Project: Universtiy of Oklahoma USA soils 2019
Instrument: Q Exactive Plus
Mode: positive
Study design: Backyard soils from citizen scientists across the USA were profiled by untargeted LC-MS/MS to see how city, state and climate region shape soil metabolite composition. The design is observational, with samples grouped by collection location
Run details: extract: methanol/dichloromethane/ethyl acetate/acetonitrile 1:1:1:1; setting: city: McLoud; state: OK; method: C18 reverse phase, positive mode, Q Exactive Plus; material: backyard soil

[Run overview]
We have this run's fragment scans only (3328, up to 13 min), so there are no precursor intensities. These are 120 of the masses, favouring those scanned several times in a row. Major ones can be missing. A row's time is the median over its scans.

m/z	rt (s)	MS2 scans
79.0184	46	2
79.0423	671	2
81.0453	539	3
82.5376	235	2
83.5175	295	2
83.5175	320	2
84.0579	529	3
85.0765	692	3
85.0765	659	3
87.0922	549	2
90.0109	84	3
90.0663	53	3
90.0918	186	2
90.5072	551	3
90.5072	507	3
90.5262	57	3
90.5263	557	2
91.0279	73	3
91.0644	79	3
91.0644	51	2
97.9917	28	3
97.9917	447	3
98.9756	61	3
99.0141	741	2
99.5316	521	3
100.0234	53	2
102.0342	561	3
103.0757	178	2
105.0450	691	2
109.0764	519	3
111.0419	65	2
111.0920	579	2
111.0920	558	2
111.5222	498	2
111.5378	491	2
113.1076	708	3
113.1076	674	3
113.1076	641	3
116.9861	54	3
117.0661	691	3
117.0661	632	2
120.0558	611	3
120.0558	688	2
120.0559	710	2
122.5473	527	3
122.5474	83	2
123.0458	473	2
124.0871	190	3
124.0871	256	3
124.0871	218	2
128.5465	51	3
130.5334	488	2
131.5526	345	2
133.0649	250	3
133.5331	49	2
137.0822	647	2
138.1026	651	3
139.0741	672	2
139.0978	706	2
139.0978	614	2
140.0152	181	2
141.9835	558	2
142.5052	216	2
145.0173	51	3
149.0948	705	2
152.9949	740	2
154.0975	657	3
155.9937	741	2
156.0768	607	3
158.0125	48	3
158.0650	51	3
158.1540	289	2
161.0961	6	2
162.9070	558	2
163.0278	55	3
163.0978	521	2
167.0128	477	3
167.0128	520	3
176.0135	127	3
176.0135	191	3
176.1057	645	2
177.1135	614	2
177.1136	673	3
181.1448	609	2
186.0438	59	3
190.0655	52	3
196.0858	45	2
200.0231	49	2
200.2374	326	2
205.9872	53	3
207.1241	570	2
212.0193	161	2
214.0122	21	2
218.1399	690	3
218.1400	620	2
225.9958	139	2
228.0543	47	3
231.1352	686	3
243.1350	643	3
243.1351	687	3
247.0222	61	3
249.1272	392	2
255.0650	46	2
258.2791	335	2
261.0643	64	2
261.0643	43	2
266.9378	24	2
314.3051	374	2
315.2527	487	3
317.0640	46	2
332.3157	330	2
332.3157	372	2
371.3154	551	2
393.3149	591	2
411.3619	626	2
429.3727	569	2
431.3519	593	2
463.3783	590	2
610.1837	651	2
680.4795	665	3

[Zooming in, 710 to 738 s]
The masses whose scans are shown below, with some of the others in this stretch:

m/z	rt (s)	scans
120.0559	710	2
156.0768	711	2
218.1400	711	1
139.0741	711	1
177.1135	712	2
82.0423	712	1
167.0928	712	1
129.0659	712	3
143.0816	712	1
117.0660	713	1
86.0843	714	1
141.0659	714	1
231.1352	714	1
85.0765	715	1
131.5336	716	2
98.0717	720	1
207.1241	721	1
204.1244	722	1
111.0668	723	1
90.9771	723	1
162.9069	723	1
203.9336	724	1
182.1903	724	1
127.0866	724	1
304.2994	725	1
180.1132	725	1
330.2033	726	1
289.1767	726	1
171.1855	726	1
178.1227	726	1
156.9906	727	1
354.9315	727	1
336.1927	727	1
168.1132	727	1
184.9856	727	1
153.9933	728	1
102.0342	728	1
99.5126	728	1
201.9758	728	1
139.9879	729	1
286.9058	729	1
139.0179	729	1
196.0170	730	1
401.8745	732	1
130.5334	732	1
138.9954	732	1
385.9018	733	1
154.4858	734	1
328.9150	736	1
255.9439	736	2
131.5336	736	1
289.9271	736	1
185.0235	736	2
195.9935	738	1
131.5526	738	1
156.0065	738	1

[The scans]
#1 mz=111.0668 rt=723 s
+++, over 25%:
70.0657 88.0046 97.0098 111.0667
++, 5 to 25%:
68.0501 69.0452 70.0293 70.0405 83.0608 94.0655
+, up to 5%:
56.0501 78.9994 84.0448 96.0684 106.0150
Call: Tentative composition C4H7N4+. Possibly formed in the source.

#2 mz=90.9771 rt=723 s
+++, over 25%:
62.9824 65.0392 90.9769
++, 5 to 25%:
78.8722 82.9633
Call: Likely salt cluster ion. (p = 0.65)

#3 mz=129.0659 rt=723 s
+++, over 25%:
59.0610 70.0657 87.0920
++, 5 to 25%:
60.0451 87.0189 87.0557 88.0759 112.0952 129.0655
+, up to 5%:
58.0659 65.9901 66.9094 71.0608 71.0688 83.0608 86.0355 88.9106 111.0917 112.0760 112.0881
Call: The ion is C5H9N2O2+.

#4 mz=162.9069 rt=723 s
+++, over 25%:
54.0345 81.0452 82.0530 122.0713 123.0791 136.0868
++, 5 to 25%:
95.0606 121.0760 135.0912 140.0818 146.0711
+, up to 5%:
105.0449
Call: No confident formula. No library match.

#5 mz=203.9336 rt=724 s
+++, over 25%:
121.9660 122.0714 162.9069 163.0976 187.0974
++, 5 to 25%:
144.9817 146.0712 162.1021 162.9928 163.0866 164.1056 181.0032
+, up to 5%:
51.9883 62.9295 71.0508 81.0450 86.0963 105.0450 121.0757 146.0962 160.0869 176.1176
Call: Likely inorganic or metal-containing ion. This scan alone may not settle the call. (p = 0.78)

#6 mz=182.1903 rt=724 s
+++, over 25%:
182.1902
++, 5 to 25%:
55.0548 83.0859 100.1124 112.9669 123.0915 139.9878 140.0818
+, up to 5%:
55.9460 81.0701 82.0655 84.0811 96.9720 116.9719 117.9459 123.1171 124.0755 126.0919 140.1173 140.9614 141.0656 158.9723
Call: The ion is C12H24N+.

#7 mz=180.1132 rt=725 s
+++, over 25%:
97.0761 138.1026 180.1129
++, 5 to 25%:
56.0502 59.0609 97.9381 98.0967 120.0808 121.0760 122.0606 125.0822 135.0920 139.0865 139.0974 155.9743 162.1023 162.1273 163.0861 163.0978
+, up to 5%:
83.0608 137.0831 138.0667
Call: C9H14N3O+; most likely C9H13N3O as [M+H]+. No structure assigned. (p = 0.81).
Fragment ions: m/z 180.1129 C9H14N3O+ precursor; m/z 163.0861 C9H11N2O+ loss of NH3; m/z 162.1023 C9H12N3+ loss of H2O; m/z 139.0865 C7H11N2O+ loss of C2H3N; m/z 138.1026 C7H12N3+ loss of C2H2O; m/z 138.0667 C6H8N3O+ loss of C3H6; m/z 135.0920 C8H11N2+ loss of CH3NO; m/z 122.0606 C7H8NO+ loss of C2H6N2; m/z 121.0760 C7H9N2+ loss of C2H5NO; m/z 120.0808 C8H10N+ loss of CH4N2O; m/z 98.0967 C6H12N+ loss of C3H2N2O; m/z 97.0761 C5H9N2+ loss of C4H5NO; m/z 83.0608 C4H7N2+ loss of C5H7NO; m/z 59.0609 C2H7N2+; m/z 56.0502 C3H6N+

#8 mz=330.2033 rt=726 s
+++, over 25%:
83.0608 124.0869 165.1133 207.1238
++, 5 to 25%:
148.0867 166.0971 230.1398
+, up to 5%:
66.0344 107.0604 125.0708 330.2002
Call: Tentative composition C16H24N7O+. This ion alone may not settle the call. (p = 0.54).
Fragment ions: m/z 230.1398 C12H16N5+; m/z 207.1238 C10H15N4O+; m/z 166.0971 C8H12N3O+; m/z 165.1133 C8H13N4+; m/z 148.0867 C8H10N3+; m/z 124.0869 C6H10N3+; m/z 107.0604 C6H7N2+; m/z 83.0608 C4H7N2+

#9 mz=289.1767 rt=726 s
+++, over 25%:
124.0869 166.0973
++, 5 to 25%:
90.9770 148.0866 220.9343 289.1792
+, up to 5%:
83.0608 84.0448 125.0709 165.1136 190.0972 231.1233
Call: C14H21N6O+; most likely C14H20N6O as [M+H]+. No structure assigned. This scan alone may not settle the call. (p = 0.81).
Fragment ions: m/z 289.1792 C14H21N6O+ precursor; m/z 166.0973 C8H12N3O+; m/z 148.0866 C8H10N3+; m/z 124.0869 C6H10N3+

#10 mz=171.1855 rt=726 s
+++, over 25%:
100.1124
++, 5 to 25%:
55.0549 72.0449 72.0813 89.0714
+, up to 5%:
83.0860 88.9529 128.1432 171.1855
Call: C10H23N2+; most likely C10H22N2 as [M+H]+. No structure assigned. (p = 0.89).
Fragment ions: m/z 171.1855 C10H23N2+ precursor; m/z 128.1432 C8H18N+ loss of C2H5N; m/z 100.1124 C6H14N+ loss of C4H9N; m/z 72.0813 C4H10N+ loss of C6H13N; m/z 55.0549 C4H7+

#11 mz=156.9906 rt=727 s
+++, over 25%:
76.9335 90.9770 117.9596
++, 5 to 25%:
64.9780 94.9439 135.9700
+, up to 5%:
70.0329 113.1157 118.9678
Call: Likely inorganic or metal-containing ion. (p = 0.80)

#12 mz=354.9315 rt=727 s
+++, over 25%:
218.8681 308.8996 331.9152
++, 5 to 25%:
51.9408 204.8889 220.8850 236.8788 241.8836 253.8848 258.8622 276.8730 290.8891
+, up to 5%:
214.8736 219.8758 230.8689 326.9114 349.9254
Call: Likely inorganic or metal-containing ion. (p = 0.80)

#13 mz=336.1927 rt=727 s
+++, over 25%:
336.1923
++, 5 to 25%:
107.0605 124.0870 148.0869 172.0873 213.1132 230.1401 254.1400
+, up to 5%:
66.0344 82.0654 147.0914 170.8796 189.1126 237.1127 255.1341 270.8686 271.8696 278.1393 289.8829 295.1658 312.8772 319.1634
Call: C18H22N7+; most likely C18H21N7 as [M+H]+. No structure assigned. (p = 0.87).
Fragment ions: m/z 336.1923 C18H22N7+ precursor; m/z 254.1400 C14H16N5+ loss of C4H6N2; m/z 230.1401 C12H16N5+; m/z 213.1132 C12H13N4+; m/z 172.0873 C10H10N3+; m/z 148.0869 C8H10N3+; m/z 147.0914 C9H11N2+; m/z 124.0870 C6H10N3+; m/z 107.0605 C6H7N2+; m/z 82.0654 C5H8N+; m/z 66.0344 C4H4N+

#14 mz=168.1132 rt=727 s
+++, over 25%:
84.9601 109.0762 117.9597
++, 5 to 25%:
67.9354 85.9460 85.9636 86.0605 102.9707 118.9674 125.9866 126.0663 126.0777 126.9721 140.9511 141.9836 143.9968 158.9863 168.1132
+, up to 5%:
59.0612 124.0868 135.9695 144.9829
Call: Tentative composition C8H14N3O+. Some main peaks are unassigned, so the spectrum may be mixed.

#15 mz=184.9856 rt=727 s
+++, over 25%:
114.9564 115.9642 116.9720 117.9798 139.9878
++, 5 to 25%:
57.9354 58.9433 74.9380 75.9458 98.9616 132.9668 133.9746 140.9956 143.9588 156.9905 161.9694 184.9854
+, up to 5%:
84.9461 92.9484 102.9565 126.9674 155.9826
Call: Likely inorganic or metal-containing ion. (p = 0.80)

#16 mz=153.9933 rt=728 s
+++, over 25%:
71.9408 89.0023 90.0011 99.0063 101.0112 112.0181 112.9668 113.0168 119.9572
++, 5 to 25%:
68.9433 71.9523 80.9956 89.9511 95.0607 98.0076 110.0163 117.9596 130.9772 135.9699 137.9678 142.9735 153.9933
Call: Likely inorganic or metal-containing ion. This scan alone may not settle the call. (p = 0.78)

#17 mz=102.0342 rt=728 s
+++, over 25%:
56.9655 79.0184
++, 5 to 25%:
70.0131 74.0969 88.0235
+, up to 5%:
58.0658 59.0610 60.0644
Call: No confident formula. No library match.

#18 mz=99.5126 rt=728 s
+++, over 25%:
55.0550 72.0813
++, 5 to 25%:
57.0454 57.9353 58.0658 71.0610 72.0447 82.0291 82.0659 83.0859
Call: No confident formula. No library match.

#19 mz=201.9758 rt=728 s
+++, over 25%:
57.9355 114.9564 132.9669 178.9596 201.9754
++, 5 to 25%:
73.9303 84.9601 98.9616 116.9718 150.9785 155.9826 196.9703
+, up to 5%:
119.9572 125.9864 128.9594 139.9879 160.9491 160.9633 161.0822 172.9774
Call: Likely inorganic or metal-containing ion. (p = 0.80)

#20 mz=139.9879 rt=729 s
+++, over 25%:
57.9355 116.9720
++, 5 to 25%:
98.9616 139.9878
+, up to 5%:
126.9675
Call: Likely inorganic or metal-containing ion. (p = 0.80)

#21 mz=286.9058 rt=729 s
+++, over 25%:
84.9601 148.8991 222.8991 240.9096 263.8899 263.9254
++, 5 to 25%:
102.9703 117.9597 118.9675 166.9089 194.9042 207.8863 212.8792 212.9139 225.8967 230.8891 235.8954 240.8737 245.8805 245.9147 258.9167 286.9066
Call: Likely inorganic or metal-containing ion. (p = 0.80)

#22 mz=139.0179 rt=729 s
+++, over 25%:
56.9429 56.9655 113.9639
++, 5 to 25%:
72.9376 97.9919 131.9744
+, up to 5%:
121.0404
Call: Likely inorganic or metal-containing ion. (p = 0.80)

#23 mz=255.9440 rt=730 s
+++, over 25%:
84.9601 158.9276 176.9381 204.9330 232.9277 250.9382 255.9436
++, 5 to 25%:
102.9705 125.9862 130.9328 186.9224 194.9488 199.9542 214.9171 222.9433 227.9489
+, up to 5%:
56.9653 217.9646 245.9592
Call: Likely inorganic or metal-containing ion. (p = 0.80)

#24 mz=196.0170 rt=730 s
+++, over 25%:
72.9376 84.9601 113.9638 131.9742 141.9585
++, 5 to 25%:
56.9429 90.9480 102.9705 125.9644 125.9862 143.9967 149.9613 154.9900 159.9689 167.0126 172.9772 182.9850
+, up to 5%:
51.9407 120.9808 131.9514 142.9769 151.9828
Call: Likely inorganic or metal-containing ion. (p = 0.80)

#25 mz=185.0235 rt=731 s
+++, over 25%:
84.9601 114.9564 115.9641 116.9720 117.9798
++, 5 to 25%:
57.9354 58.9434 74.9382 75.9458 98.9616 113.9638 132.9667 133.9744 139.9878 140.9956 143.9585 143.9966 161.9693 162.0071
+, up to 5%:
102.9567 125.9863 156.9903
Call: Likely inorganic or metal-containing ion. (p = 0.80)

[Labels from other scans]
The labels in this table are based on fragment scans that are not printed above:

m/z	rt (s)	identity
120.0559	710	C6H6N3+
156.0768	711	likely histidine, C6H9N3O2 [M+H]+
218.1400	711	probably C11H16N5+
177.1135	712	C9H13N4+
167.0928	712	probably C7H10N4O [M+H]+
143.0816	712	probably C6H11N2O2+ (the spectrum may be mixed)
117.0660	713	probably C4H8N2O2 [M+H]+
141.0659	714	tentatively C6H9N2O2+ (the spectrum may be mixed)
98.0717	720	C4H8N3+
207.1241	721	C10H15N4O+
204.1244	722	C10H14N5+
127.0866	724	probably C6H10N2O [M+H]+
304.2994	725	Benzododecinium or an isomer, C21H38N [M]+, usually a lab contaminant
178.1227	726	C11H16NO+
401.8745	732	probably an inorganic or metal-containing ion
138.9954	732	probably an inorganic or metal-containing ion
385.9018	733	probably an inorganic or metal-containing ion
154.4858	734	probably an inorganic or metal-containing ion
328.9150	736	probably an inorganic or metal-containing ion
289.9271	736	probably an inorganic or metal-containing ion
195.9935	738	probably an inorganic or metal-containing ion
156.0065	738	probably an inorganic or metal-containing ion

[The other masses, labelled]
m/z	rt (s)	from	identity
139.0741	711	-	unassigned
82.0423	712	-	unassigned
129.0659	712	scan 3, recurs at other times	probably C5H9N2O2+ (perhaps background, or a peak's tail)
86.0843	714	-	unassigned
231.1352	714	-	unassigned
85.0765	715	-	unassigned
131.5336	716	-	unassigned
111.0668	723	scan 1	tentatively C4H7N4+
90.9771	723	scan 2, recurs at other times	probably a salt cluster ion (perhaps background, or a peak's tail)
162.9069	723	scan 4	unassigned
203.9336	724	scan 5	probably an inorganic or metal-containing ion
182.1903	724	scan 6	probably C12H24N+
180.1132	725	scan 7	probably C9H13N3O [M+H]+
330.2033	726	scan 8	tentatively C16H24N7O+
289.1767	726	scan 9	probably C14H20N6O [M+H]+
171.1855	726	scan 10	probably C10H22N2 [M+H]+
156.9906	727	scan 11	probably an inorganic or metal-containing ion
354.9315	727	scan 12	probably an inorganic or metal-containing ion
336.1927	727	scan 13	probably C18H21N7 [M+H]+
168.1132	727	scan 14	tentatively C8H14N3O+ (the spectrum may be mixed)
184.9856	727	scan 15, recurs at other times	probably an inorganic or metal-containing ion (perhaps background, or a peak's tail)
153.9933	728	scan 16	probably an inorganic or metal-containing ion
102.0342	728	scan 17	unassigned
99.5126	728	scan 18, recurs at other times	unassigned (perhaps background, or a peak's tail)
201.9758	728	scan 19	probably an inorganic or metal-containing ion
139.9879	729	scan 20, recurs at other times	probably an inorganic or metal-containing ion (perhaps background, or a peak's tail)
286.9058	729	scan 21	probably an inorganic or metal-containing ion
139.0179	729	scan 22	probably an inorganic or metal-containing ion
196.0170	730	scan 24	probably an inorganic or metal-containing ion
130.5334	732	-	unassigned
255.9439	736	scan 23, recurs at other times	probably an inorganic or metal-containing ion (perhaps background, or a peak's tail)
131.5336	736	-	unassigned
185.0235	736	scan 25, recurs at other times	probably an inorganic or metal-containing ion (perhaps background, or a peak's tail)
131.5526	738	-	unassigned